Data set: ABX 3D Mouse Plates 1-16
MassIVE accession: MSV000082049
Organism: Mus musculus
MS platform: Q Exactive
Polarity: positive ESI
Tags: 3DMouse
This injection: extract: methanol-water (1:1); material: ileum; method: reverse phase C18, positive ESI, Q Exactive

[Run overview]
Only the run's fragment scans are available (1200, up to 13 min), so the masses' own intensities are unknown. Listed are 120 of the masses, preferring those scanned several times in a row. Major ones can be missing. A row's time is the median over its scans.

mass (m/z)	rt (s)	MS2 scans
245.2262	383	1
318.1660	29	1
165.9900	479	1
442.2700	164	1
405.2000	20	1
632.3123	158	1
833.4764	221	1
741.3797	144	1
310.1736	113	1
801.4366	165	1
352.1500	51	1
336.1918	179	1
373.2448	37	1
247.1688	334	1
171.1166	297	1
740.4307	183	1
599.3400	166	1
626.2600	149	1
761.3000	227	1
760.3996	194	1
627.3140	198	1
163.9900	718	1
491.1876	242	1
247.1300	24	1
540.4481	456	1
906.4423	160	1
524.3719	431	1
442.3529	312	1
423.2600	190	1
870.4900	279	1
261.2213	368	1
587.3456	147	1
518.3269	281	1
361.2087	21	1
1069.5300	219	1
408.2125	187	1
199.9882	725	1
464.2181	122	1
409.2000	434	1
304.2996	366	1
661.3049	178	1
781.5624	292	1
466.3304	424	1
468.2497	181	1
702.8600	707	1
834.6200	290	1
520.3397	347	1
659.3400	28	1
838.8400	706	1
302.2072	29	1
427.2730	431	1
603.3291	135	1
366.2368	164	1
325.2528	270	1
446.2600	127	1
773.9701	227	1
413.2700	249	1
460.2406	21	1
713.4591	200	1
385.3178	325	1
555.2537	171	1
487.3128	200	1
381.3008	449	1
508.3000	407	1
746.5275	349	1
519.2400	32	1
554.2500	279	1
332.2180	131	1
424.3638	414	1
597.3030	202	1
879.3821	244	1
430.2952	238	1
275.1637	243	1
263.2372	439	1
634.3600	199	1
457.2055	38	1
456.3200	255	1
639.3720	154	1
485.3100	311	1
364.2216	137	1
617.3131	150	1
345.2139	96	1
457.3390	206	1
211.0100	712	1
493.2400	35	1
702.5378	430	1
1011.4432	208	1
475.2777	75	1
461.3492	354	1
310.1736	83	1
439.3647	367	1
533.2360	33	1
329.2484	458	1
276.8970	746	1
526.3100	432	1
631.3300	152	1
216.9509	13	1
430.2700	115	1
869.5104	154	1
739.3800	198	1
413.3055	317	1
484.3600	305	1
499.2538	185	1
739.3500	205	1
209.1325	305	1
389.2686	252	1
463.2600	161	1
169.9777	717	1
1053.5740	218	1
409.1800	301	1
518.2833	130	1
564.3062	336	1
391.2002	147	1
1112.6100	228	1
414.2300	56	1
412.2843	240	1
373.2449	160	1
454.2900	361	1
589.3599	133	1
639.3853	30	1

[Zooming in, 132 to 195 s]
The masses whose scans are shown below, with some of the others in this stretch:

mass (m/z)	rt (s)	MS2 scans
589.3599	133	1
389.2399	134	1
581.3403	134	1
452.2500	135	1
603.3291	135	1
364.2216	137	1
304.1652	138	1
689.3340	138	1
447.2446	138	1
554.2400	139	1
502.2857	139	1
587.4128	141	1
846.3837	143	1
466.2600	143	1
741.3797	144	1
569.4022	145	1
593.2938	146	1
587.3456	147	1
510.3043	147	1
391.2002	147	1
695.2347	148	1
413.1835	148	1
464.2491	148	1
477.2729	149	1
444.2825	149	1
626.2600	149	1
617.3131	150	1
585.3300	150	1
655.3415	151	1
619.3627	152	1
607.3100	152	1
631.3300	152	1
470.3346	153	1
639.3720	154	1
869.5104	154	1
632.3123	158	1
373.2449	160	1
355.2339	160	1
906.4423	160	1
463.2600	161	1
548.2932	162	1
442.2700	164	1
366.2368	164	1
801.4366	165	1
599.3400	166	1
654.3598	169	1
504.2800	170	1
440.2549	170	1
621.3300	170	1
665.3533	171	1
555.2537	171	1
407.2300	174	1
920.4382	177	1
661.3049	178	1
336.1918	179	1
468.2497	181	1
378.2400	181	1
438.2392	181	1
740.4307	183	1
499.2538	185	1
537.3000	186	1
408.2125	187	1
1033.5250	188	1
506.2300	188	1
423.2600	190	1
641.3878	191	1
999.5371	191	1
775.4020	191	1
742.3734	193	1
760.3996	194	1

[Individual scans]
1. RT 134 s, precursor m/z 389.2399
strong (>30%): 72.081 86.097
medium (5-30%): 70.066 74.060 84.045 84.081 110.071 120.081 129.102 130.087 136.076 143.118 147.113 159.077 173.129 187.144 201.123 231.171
Ion C17H33N4O6+, likely [M+H]+ of C17H32N4O6; structure open.
Assigned peaks:
- m/z 70.066 C4H8N+
- m/z 72.081 C4H10N+
- m/z 74.060 C3H8NO+
- m/z 84.045 C4H6NO+
- m/z 84.081 C5H10N+
- m/z 86.097 C5H12N+
- m/z 110.071 C5H8N3+
- m/z 120.081 C8H10N+
- m/z 129.102 C6H13N2O+
- m/z 130.087 C6H12NO2+
- m/z 136.076 C8H10NO+
- m/z 143.118 C7H15N2O+
- m/z 147.113 C6H15N2O2+
- m/z 159.077 C6H11N2O3+
- m/z 173.129 C8H17N2O2+
- m/z 187.144 C9H19N2O2+
- m/z 201.123 C9H17N2O3+
- m/z 231.171 C11H23N2O3+

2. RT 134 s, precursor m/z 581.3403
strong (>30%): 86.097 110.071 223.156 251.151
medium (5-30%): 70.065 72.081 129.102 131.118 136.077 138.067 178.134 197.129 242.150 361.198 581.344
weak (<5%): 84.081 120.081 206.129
Ion C26H45N8O7+, likely [M+H]+ of C26H44N8O7; structure open.
Ranked candidates for C26H44N8O7 [M+H]+:
- CC(C)CC(NC(=O)C(N)Cc1cnc[nH]1)C(=O)NC(CCC(N)=O)C(=O)NC(CC(C)C)C(=O)NC(C)C(=O)O (in silico), p=8%
- CC(C)CC(N)C(=O)NC(Cc1cnc[nH]1)C(=O)NC(CCC(N)=O)C(=O)NC(CC(C)C)C(=O)NC(C)C(=O)O (in silico), p=4%
- none of these, p=88%
Assigned peaks:
- m/z 70.065 C4H8N+
- m/z 72.081 C4H10N+
- m/z 84.081 C5H10N+
- m/z 86.097 C5H12N+
- m/z 110.071 C5H8N3+
- m/z 120.081 C8H10N+
- m/z 129.102 C6H13N2O+
- m/z 131.118 C6H15N2O+
- m/z 136.077 C8H10NO+
- m/z 138.067 C6H8N3O+
- m/z 178.134 C10H16N3+
- m/z 197.129 C10H17N2O2+
- m/z 206.129 C11H16N3O+
- m/z 223.156 C11H19N4O+
- m/z 242.150 C11H20N3O3+
- m/z 581.344 C26H45N8O7+ precursor

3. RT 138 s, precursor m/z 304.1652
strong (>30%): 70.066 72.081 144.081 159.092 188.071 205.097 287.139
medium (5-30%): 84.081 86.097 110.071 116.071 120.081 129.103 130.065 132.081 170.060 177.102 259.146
Tentative: Val-trp (C16H21N3O3, [M+H]+), CC(C)C(N)C(=O)NC(Cc1c[nH]c2ccccc12)C(=O)O, or a close isomer.
Assigned peaks:
- m/z 70.066 C4H8N+
- m/z 72.081 C4H10N+
- m/z 84.081 C5H10N+
- m/z 86.097 C5H12N+
- m/z 110.071 C5H8N3+
- m/z 116.071 C5H10NO2+
- m/z 120.081 C8H10N+
- m/z 129.103 C6H13N2O+
- m/z 130.065 C9H8N+
- m/z 132.081 C9H10N+
- m/z 144.081 C10H10N+
- m/z 159.092 C10H11N2+
- m/z 170.060 C11H8NO+
- m/z 188.071 C11H10NO2+
- m/z 205.097 C11H13N2O2+ (loss of C5H9NO)
- m/z 287.139 C16H19N2O3+ (loss of NH3)

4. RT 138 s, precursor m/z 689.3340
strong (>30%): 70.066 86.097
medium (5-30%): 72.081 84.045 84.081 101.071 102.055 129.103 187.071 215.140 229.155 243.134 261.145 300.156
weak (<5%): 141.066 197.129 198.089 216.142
Ion C28H54N6NaO8S2+, likely [2M+Na]+ of C14H27N3O4S; structure open. Another ion of the same compound would help confirm this.
Assigned peaks:
- m/z 70.066 C4H8N+
- m/z 72.081 C4H10N+
- m/z 84.045 C4H6NO+
- m/z 84.081 C5H10N+
- m/z 86.097 C5H12N+
- m/z 101.071 C4H9N2O+
- m/z 102.055 C4H8NO2+
- m/z 129.103 C6H13N2O+
- m/z 141.066 C6H9N2O2+
- m/z 197.129 C10H17N2O2+
- m/z 198.089 C11H13NNaO+
- m/z 229.155 C11H21N2O3+

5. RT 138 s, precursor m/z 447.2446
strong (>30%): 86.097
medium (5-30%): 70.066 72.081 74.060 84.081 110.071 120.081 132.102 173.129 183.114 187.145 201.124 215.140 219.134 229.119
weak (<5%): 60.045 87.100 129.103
Ion C19H35N4O8+, likely [M+H]+ of C19H34N4O8; structure open.
Ranked candidates for C19H34N4O8 [M+H]+:
- CCC(C)C(NC(=O)C(CO)NC(=O)C(CC(=O)O)NC(=O)C(N)CC(C)C)C(=O)O (in silico), p=8%
- CC(C)CC(N)C(=O)NC(CC(=O)O)C(=O)NC(CO)C(=O)NC(CC(C)C)C(=O)O (in silico), p=4%
- none of these, p=88%
Assigned peaks:
- m/z 60.045 C2H6NO+
- m/z 70.066 C4H8N+
- m/z 72.081 C4H10N+
- m/z 74.060 C3H8NO+
- m/z 84.081 C5H10N+
- m/z 86.097 C5H12N+
- m/z 110.071 C5H8N3+
- m/z 120.081 C8H10N+
- m/z 129.103 C6H13N2O+
- m/z 132.102 C6H14NO2+
- m/z 173.129 C8H17N2O2+
- m/z 183.114 C9H15N2O2+
- m/z 187.145 C9H19N2O2+
- m/z 201.124 C9H17N2O3+
- m/z 215.140 C10H19N2O3+
- m/z 219.134 C9H19N2O4+
- m/z 229.119 C10H17N2O4+

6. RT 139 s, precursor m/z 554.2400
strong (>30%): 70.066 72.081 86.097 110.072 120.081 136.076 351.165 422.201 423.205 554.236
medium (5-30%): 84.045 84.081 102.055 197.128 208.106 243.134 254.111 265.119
Small ions: 136.076 C8H10NO+, 120.081 C8H10N+, 102.055 C4H8NO2+, 86.097 C5H12N+, 84.081 C5H10N+, 84.045 C4H6NO+, 72.081 C4H10N+, 70.066 C4H8N+. Commonly read as 136.076 (tyrosine immonium), 120.081 (phenylalanine immonium), 86.097 (leucine or isoleucine immonium), though other structures fit. No confident formula. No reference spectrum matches.

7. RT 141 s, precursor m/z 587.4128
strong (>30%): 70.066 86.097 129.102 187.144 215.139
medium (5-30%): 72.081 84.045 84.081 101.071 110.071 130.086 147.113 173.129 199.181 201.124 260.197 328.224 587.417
Ion C28H55N6O7+, likely [M+H]+ of C28H54N6O7; structure open.
Assigned peaks:
- m/z 70.066 C4H8N+
- m/z 72.081 C4H10N+
- m/z 84.045 C4H6NO+
- m/z 84.081 C5H10N+
- m/z 86.097 C5H12N+
- m/z 101.071 C4H9N2O+
- m/z 110.071 C5H8N3+
- m/z 129.102 C6H13N2O+
- m/z 130.086 C6H12NO2+
- m/z 147.113 C6H15N2O2+
- m/z 173.129 C8H17N2O2+
- m/z 187.144 C9H19N2O2+
- m/z 199.181 C11H23N2O+
- m/z 201.124 C9H17N2O3+
- m/z 215.139 C10H19N2O3+
- m/z 260.197 C12H26N3O3+
- m/z 328.224 C16H30N3O4+
- m/z 587.417 C28H55N6O7+ precursor

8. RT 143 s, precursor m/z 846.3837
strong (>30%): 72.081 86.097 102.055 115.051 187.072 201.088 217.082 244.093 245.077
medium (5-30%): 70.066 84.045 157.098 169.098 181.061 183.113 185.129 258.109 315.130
Ion C34H56N9O16+, likely [M+H]+ of C34H55N9O16; structure open.
Assigned peaks:
- m/z 70.066 C4H8N+
- m/z 72.081 C4H10N+
- m/z 84.045 C4H6NO+
- m/z 86.097 C5H12N+
- m/z 102.055 C4H8NO2+
- m/z 115.051 C4H7N2O2+
- m/z 157.098 C7H13N2O2+
- m/z 169.098 C8H13N2O2+
- m/z 181.061 C8H9N2O3+
- m/z 183.113 C9H15N2O2+
- m/z 185.129 C9H17N2O2+
- m/z 201.088 C8H13N2O4+
- m/z 217.082 C8H13N2O5+
- m/z 244.093 C9H14N3O5+
- m/z 245.077 C9H13N2O6+
- m/z 258.109 C10H16N3O5+

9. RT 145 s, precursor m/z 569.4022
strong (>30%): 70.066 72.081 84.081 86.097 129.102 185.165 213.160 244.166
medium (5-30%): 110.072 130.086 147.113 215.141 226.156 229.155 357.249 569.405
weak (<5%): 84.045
Ion C28H53N6O6+, likely [M+H]+ of C28H52N6O6; structure open.
Assigned peaks:
- m/z 70.066 C4H8N+
- m/z 72.081 C4H10N+
- m/z 84.045 C4H6NO+
- m/z 84.081 C5H10N+
- m/z 86.097 C5H12N+
- m/z 110.072 C5H8N3+
- m/z 129.102 C6H13N2O+
- m/z 130.086 C6H12NO2+
- m/z 147.113 C6H15N2O2+
- m/z 185.165 C10H21N2O+
- m/z 213.160 C11H21N2O2+
- m/z 226.156 C11H20N3O2+
- m/z 229.155 C11H21N2O3+
- m/z 244.166 C11H22N3O3+
- m/z 357.249 C17H33N4O4+
- m/z 569.405 C28H53N6O6+ precursor

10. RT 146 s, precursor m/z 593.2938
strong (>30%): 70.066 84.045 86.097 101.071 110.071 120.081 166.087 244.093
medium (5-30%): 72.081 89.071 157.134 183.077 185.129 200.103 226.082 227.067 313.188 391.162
Ion C27H41N6O9+, likely [M+H]+ of C27H40N6O9; structure open.
Ranked candidates for C27H40N6O9 [M+H]+:
- CC(C)CC(N)C(=O)NC(C)C(=O)NC(CCC(N)=O)C(=O)NC(CC(=O)O)C(=O)NC(Cc1ccccc1)C(=O)O (in silico), p=15%
- none of these, p=85%
Assigned peaks:
- m/z 70.066 C4H8N+
- m/z 72.081 C4H10N+
- m/z 84.045 C4H6NO+
- m/z 86.097 C5H12N+
- m/z 89.071 C3H9N2O+
- m/z 101.071 C4H9N2O+
- m/z 110.071 C5H8N3+
- m/z 120.081 C8H10N+
- m/z 157.134 C8H17N2O+
- m/z 166.087 C9H12NO2+
- m/z 183.077 C8H11N2O3+
- m/z 185.129 C9H17N2O2+
- m/z 200.103 C8H14N3O3+
- m/z 226.082 C9H12N3O4+
- m/z 244.093 C9H14N3O5+
- m/z 391.162 C18H23N4O6+

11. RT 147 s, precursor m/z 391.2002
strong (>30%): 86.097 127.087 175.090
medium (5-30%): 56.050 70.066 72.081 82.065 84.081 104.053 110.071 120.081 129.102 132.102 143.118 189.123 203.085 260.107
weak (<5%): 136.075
Ion C16H31N4O5S+, likely [M+H]+ of C16H30N4O5S; structure open. Class: Polypeptides.
Assigned peaks:
- m/z 56.050 C3H6N+
- m/z 70.066 C4H8N+
- m/z 72.081 C4H10N+
- m/z 82.065 C5H8N+
- m/z 84.081 C5H10N+
- m/z 86.097 C5H12N+
- m/z 104.053 C4H10NS+
- m/z 110.071 C5H8N3+
- m/z 120.081 C8H10N+
- m/z 127.087 C6H11N2O+
- m/z 129.102 C6H13N2O+
- m/z 132.102 C6H14NO2+
- m/z 136.075 C8H10NO+
- m/z 143.118 C7H15N2O+
- m/z 175.090 C7H15N2OS+
- m/z 189.123 C8H17N2O3+
- m/z 260.107 C10H18N3O3S+

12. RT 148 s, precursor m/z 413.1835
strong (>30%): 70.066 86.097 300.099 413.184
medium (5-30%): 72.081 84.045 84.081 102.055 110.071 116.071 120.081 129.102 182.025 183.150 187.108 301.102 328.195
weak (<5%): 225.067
Elutes with scan 11, and the two masses fit one molecule, C16H30N4O5S, as [M+H]+ there and [M+Na]+ here. So this ion is probably C16H30N4NaO5S+.
Assigned peaks:
- m/z 70.066 C4H8N+
- m/z 72.081 C4H10N+
- m/z 84.045 C4H6NO+
- m/z 84.081 C5H10N+
- m/z 86.097 C5H12N+
- m/z 102.055 C4H8NO2+
- m/z 110.071 C5H8N3+
- m/z 116.071 C5H10NO2+
- m/z 120.081 C8H10N+
- m/z 129.102 C6H13N2O+
- m/z 183.150 C10H19N2O+
- m/z 187.108 C8H15N2O3+
- m/z 300.099 C10H19N3NaO4S+
- m/z 413.184 C16H30N4NaO5S+ precursor

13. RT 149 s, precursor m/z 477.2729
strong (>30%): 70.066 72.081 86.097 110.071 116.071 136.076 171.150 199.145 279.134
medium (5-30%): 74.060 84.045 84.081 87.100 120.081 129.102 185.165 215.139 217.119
Ion C24H37N4O6+, likely [M+H]+ of C24H36N4O6; structure open.
Ranked candidates for C24H36N4O6 [M+H]+:
- CC(C)C(N)C(=O)NC(C(=O)NC(Cc1ccc(O)cc1)C(=O)N1CCCC1C(=O)O)C(C)C (in silico), p=19%
- none of these, p=81%
Assigned peaks:
- m/z 70.066 C4H8N+
- m/z 72.081 C4H10N+
- m/z 74.060 C3H8NO+
- m/z 84.045 C4H6NO+
- m/z 84.081 C5H10N+
- m/z 86.097 C5H12N+
- m/z 110.071 C5H8N3+
- m/z 116.071 C5H10NO2+
- m/z 120.081 C8H10N+
- m/z 129.102 C6H13N2O+
- m/z 136.076 C8H10NO+
- m/z 171.150 C9H19N2O+
- m/z 185.165 C10H21N2O+
- m/z 199.145 C10H19N2O2+
- m/z 215.139 C10H19N2O3+
- m/z 217.119 C9H17N2O4+
- m/z 279.134 C14H19N2O4+

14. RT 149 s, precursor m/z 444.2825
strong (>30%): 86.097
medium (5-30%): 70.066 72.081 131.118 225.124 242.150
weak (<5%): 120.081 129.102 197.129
Ion C20H38N5O6+, likely [M+H]+ of C20H37N5O6; structure open.
Assigned peaks:
- m/z 70.066 C4H8N+
- m/z 72.081 C4H10N+
- m/z 86.097 C5H12N+
- m/z 120.081 C8H10N+
- m/z 129.102 C6H13N2O+
- m/z 131.118 C6H15N2O+
- m/z 197.129 C10H17N2O2+
- m/z 225.124 C11H17N2O3+
- m/z 242.150 C11H20N3O3+

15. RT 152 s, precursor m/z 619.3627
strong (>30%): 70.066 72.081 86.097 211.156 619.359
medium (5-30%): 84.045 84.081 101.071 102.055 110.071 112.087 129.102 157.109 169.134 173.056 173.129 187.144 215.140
Small ions: 173.129 C8H17N2O2+, 173.056 C6H9N2O4+, 169.134 C9H17N2O+, 110.071 C5H8N3+, 102.055 C4H8NO2+, 101.071 C4H9N2O+, 86.097 C5H12N+, 84.081 C5H10N+, 84.045 C4H6NO+, 72.081 C4H10N+, 70.066 C4H8N+. Commonly read as 110.071 (histidine immonium), 86.097 (leucine or isoleucine immonium), 84.081 (lysine or pipecolate immonium), though other structures fit. No confident formula. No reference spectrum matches.

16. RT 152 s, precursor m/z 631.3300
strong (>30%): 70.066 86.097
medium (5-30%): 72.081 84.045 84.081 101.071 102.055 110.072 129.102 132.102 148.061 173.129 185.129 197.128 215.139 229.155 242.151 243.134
Ion formula C27H47N6O11+; adduct and structure open.
Assigned peaks:
- m/z 70.066 C4H8N+
- m/z 72.081 C4H10N+
- m/z 84.045 C4H6NO+
- m/z 84.081 C5H10N+
- m/z 86.097 C5H12N+
- m/z 101.071 C4H9N2O+
- m/z 102.055 C4H8NO2+
- m/z 110.072 C5H8N3+
- m/z 129.102 C6H13N2O+
- m/z 132.102 C6H14NO2+
- m/z 148.061 C5H10NO4+
- m/z 173.129 C8H17N2O2+
- m/z 185.129 C9H17N2O2+
- m/z 197.128 C10H17N2O2+
- m/z 215.139 C10H19N2O3+
- m/z 229.155 C11H21N2O3+
- m/z 242.151 C11H20N3O3+
- m/z 243.134 C11H19N2O4+

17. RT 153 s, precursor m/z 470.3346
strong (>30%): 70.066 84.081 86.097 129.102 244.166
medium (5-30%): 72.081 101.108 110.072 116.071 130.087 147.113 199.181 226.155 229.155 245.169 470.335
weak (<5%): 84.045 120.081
Ion C23H44N5O5+, likely [M+H]+ of C23H43N5O5; structure open.
Assigned peaks:
- m/z 70.066 C4H8N+
- m/z 72.081 C4H10N+
- m/z 84.045 C4H6NO+
- m/z 84.081 C5H10N+
- m/z 86.097 C5H12N+
- m/z 101.108 C5H13N2+
- m/z 110.072 C5H8N3+
- m/z 116.071 C5H10NO2+
- m/z 120.081 C8H10N+
- m/z 129.102 C6H13N2O+
- m/z 130.087 C6H12NO2+
- m/z 147.113 C6H15N2O2+
- m/z 199.181 C11H23N2O+
- m/z 226.155 C11H20N3O2+
- m/z 229.155 C11H21N2O3+
- m/z 244.166 C11H22N3O3+
- m/z 470.335 C23H44N5O5+ precursor

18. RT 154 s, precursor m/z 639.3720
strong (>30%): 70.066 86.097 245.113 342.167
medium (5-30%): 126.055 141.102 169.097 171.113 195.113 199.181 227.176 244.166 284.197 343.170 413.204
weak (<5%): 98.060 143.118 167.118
Ion C30H51N6O9+, likely [M+H]+ of C30H50N6O9; structure open. Class: Polypeptides.
Ranked candidates for C30H50N6O9 [M+H]+:
- CCC(C)C(N)C(=O)NC(C(=O)NC(C)C(=O)N1CCCC1C(=O)N1CCCC1C(=O)NC(CCC(=O)O)C(=O)O)C(C)CC (in silico), p=8%
- CCC(C)C(N)C(=O)NC(CC(C)C)C(=O)NC(C)C(=O)N1CCCC1C(=O)N1CCCC1C(=O)NC(CCC(=O)O)C(=O)O (in silico), p=3%
- none of these, p=89%
Assigned peaks:
- m/z 70.066 C4H8N+
- m/z 86.097 C5H12N+
- m/z 98.060 C5H8NO+
- m/z 126.055 C6H8NO2+
- m/z 141.102 C7H13N2O+
- m/z 143.118 C7H15N2O+
- m/z 167.118 C9H15N2O+
- m/z 169.097 C8H13N2O2+
- m/z 171.113 C8H15N2O2+
- m/z 195.113 C10H15N2O2+
- m/z 199.181 C11H23N2O+
- m/z 227.176 C12H23N2O2+
- m/z 244.166 C11H22N3O3+
- m/z 245.113 C10H17N2O5+
- m/z 284.197 C14H26N3O3+
- m/z 342.167 C15H24N3O6+
- m/z 413.204 C18H29N4O7+

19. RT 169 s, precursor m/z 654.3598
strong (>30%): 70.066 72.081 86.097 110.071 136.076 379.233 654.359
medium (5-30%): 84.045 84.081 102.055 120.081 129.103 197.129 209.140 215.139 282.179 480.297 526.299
Ion C31H49N7NaO7+, likely [M+Na]+ of C31H49N7O7; structure open. Another ion of the same compound would help confirm this.
Assigned peaks:
- m/z 70.066 C4H8N+
- m/z 72.081 C4H10N+
- m/z 84.045 C4H6NO+
- m/z 84.081 C5H10N+
- m/z 86.097 C5H12N+
- m/z 102.055 C4H8NO2+
- m/z 110.071 C5H8N3+
- m/z 120.081 C8H10N+
- m/z 129.103 C6H13N2O+
- m/z 136.076 C8H10NO+
- m/z 197.129 C10H17N2O2+
- m/z 209.140 C10H17N4O+
- m/z 215.139 C10H19N2O3+
- m/z 654.359 C31H49N7NaO7+ precursor

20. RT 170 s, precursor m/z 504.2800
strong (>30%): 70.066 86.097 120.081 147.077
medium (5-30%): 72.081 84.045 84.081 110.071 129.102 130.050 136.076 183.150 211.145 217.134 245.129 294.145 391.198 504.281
Ion C25H38N5O6+, likely [M+H]+ of C25H37N5O6; structure open. Class: Polypeptides.
Ranked candidates for C25H37N5O6 [M+H]+:
- CC(C)CC(N)C(=O)N1CCCC1C(=O)NC(Cc1ccccc1)C(=O)NC(CCC(N)=O)C(=O)O (in silico), p=17%
- CCC(C)C(N)C(=O)N1CCCC1C(=O)NC(Cc1ccccc1)C(=O)NC(CCC(N)=O)C(=O)O (in silico), p=4%
- none of these, p=79%
Assigned peaks:
- m/z 70.066 C4H8N+
- m/z 72.081 C4H10N+
- m/z 84.045 C4H6NO+
- m/z 84.081 C5H10N+
- m/z 86.097 C5H12N+
- m/z 110.071 C5H8N3+
- m/z 120.081 C8H10N+
- m/z 129.102 C6H13N2O+
- m/z 130.050 C5H8NO3+
- m/z 136.076 C8H10NO+
- m/z 147.077 C5H11N2O3+
- m/z 183.150 C10H19N2O+
- m/z 211.145 C11H19N2O2+
- m/z 217.134 C13H17N2O+
- m/z 245.129 C14H17N2O2+
- m/z 294.145 C14H20N3O4+
- m/z 391.198 C19H27N4O5+
- m/z 504.281 C25H38N5O6+ precursor

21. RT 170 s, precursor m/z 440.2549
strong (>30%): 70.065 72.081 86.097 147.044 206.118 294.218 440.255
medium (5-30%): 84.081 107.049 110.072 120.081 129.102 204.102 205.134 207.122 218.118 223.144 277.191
Ion C25H34N3O4+, likely [M+H]+ of C25H33N3O4; structure open.
Ranked candidates for C25H33N3O4 [M+H]+:
- O=C(C=Cc1ccc(O)cc1)NCCCCNCCCNC(=O)CCc1ccc(O)cc1 (in silico), p=6%
- NCCCCN(CCCNC(=O)CCc1ccc(O)cc1)C(=O)C=Cc1ccc(O)cc1 (in silico), p=4%
- none of these, p=90%
Assigned peaks:
- m/z 70.065 C4H8N+
- m/z 72.081 C4H10N+
- m/z 84.081 C5H10N+
- m/z 86.097 C5H12N+
- m/z 107.049 C7H7O+
- m/z 110.072 C5H8N3+
- m/z 120.081 C8H10N+
- m/z 129.102 C6H13N2O+
- m/z 147.044 C9H7O2+
- m/z 204.102 C12H14NO2+
- m/z 205.134 C12H17N2O+
- m/z 206.118 C12H16NO2+
- m/z 218.118 C13H16NO2+
- m/z 223.144 C12H19N2O2+
- m/z 277.191 C16H25N2O2+
- m/z 294.218 C16H28N3O2+
- m/z 440.255 C25H34N3O4+ precursor

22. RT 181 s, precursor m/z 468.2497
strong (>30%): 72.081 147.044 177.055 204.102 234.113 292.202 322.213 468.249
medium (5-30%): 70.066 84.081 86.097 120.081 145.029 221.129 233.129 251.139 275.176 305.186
Ion formula C26H34N3O5+; adduct and structure open. Class: Cinnamic acids and derivatives.
Assigned peaks:
- m/z 70.066 C4H8N+
- m/z 72.081 C4H10N+
- m/z 84.081 C5H10N+
- m/z 86.097 C5H12N+
- m/z 120.081 C8H10N+
- m/z 145.029 C9H5O2+
- m/z 147.044 C9H7O2+
- m/z 177.055 C10H9O3+
- m/z 204.102 C12H14NO2+
- m/z 221.129 C12H17N2O2+
- m/z 233.129 C13H17N2O2+
- m/z 234.113 C13H16NO3+
- m/z 251.139 C13H19N2O3+
- m/z 275.176 C16H23N2O2+
- m/z 292.202 C16H26N3O2+
- m/z 305.186 C17H25N2O3+
- m/z 322.213 C17H28N3O3+
- m/z 468.249 C26H34N3O5+ precursor

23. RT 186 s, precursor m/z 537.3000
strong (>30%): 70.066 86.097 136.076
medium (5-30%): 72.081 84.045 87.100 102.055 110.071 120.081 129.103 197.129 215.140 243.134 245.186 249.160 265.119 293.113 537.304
Ion formula C28H45N2O6S+; adduct and structure open. Another ion of the same compound would help confirm this.
Assigned peaks:
- m/z 70.066 C4H8N+
- m/z 72.081 C4H10N+
- m/z 84.045 C4H6NO+
- m/z 86.097 C5H12N+
- m/z 102.055 C4H8NO2+
- m/z 120.081 C8H10N+
- m/z 129.103 C6H13N2O+
- m/z 136.076 C8H10NO+
- m/z 197.129 C10H17N2O2+
- m/z 215.140 C10H19N2O3+
- m/z 243.134 C11H19N2O4+
- m/z 245.186 C12H25N2O3+
- m/z 249.160 C14H21N2O2+
- m/z 265.119 C13H17N2O4+
- m/z 293.113 C14H17N2O5+
- m/z 537.304 C28H45N2O6S+ precursor

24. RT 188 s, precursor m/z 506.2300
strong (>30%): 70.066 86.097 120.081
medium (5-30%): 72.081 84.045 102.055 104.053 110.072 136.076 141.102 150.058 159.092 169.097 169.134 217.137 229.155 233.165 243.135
Ion formula probably C20H36N5O8S+.
Ranked candidates for C20H35N5O8S [M+H]+:
- CSCCC(NC(=O)C(NC(=O)C(CO)NC(=O)C1CCCN1C(=O)C(C)N)C(C)O)C(=O)O (in silico), p=10%
- none of these, p=90%
Assigned peaks:
- m/z 70.066 C4H8N+
- m/z 72.081 C4H10N+
- m/z 84.045 C4H6NO+
- m/z 86.097 C5H12N+
- m/z 102.055 C4H8NO2+
- m/z 104.053 C4H10NS+
- m/z 110.072 C5H8N3+
- m/z 120.081 C8H10N+
- m/z 136.076 C8H10NO+
- m/z 141.102 C7H13N2O+
- m/z 150.058 C5H12NO2S+
- m/z 159.092 C10H11N2+
- m/z 169.097 C8H13N2O2+
- m/z 169.134 C9H17N2O+
- m/z 217.137 C10H21N2OS+
- m/z 229.155 C11H21N2O3+
- m/z 233.165 C14H21N2O+
- m/z 243.135 C11H19N2O4+

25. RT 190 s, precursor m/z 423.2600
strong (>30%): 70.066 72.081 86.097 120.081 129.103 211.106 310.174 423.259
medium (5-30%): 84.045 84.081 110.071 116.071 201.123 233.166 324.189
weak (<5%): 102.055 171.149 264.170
Ion C19H36N4NaO5+, likely [M+Na]+ of C19H36N4O5; structure open.
Assigned peaks:
- m/z 70.066 C4H8N+
- m/z 72.081 C4H10N+
- m/z 84.045 C4H6NO+
- m/z 84.081 C5H10N+
- m/z 86.097 C5H12N+
- m/z 102.055 C4H8NO2+
- m/z 110.071 C5H8N3+
- m/z 116.071 C5H10NO2+
- m/z 120.081 C8H10N+
- m/z 129.103 C6H13N2O+
- m/z 171.149 C9H19N2O+
- m/z 201.123 C9H17N2O3+
- m/z 211.106 C8H16N2NaO3+
- m/z 233.166 C14H21N2O+
- m/z 264.170 C12H23N3NaO2+
- m/z 310.174 C13H25N3NaO4+
- m/z 324.189 C14H27N3NaO4+ (loss of C5H9NO)
- m/z 423.259 C19H36N4NaO5+ precursor

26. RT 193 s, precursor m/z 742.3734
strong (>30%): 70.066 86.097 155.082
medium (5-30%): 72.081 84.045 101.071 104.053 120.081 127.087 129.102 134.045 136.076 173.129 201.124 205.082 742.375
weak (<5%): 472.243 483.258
Ion C34H53N7NaO10+, likely [M+Na]+ of C34H53N7O10; structure open. Another ion of the same compound would help confirm this.
Assigned peaks:
- m/z 70.066 C4H8N+
- m/z 72.081 C4H10N+
- m/z 84.045 C4H6NO+
- m/z 86.097 C5H12N+
- m/z 101.071 C4H9N2O+
- m/z 120.081 C8H10N+
- m/z 127.087 C6H11N2O+
- m/z 129.102 C6H13N2O+
- m/z 136.076 C8H10NO+
- m/z 155.082 C7H11N2O2+
- m/z 173.129 C8H17N2O2+
- m/z 201.124 C9H17N2O3+
- m/z 742.375 C34H53N7NaO10+ precursor

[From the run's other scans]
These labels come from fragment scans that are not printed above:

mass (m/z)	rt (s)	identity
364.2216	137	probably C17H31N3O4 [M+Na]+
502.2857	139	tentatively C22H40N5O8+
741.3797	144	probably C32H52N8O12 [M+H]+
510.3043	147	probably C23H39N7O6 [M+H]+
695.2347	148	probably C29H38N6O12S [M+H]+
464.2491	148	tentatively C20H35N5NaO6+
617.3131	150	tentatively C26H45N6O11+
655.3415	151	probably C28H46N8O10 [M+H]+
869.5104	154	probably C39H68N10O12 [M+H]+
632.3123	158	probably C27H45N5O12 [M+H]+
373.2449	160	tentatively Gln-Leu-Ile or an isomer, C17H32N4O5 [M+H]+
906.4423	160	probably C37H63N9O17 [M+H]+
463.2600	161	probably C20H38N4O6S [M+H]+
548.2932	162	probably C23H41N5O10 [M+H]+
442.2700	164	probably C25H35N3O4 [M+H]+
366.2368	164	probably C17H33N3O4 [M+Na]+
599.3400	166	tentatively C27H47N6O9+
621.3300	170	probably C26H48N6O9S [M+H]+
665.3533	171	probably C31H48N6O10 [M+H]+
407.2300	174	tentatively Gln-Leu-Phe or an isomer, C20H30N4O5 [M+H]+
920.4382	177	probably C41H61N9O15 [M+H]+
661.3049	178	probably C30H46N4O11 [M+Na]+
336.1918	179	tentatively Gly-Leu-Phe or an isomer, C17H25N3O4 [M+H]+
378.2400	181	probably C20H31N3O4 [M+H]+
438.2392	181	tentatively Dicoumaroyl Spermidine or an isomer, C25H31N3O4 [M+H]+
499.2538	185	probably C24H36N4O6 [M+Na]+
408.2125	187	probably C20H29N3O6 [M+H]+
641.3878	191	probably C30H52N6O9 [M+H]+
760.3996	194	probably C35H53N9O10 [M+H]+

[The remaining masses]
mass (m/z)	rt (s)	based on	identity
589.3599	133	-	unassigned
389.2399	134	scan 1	probably C17H32N4O6 [M+H]+
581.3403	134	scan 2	probably C26H44N8O7 [M+H]+
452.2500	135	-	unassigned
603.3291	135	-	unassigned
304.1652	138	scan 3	tentatively Val-trp or an isomer, C16H21N3O3 [M+H]+
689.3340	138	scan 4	probably C14H27N3O4S [2M+Na]+
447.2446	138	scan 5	probably C19H34N4O8 [M+H]+
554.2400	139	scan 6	unassigned
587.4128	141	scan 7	probably C28H54N6O7 [M+H]+
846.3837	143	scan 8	probably C34H55N9O16 [M+H]+
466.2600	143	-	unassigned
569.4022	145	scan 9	probably C28H52N6O6 [M+H]+
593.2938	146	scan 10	probably C27H40N6O9 [M+H]+
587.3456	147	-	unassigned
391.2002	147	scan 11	probably C16H30N4O5S [M+H]+
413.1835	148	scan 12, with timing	probably [M+Na]+ of the molecule that gives 391.2002 (C16H30N4O5S)
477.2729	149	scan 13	probably C24H36N4O6 [M+H]+
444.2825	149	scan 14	probably C20H37N5O6 [M+H]+
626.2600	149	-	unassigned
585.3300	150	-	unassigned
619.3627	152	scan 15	unassigned
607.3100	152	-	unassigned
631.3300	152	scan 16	C27H47N6O11+
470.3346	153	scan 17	probably C23H43N5O5 [M+H]+
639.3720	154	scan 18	probably C30H50N6O9 [M+H]+
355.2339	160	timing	probably [M+H-H2O]+ of the molecule that gives 373.2449 (tentatively Gln-Leu-Ile or an isomer)
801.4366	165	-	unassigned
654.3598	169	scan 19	probably C31H49N7O7 [M+Na]+
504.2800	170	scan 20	probably C25H37N5O6 [M+H]+
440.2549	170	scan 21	probably C25H33N3O4 [M+H]+
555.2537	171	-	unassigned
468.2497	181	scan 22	C26H34N3O5+
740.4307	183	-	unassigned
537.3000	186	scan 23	probably C28H45N2O6S+
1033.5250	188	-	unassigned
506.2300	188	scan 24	tentatively C20H36N5O8S+
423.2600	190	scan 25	probably C19H36N4O5 [M+Na]+
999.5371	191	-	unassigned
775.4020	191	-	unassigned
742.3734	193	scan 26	probably C34H53N7O10 [M+Na]+

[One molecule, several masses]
- At 147 s, 2 masses probably come from one molecule, C16H30N4O5S: 391.2002 [M+H]+ and 413.1835 [M+Na]+.
- At 160 s, 2 masses probably come from one molecule, tentatively Gln-Leu-Ile or an isomer (C17H32N4O5): 373.2449 [M+H]+ and 355.2339 [M+H-H2O]+.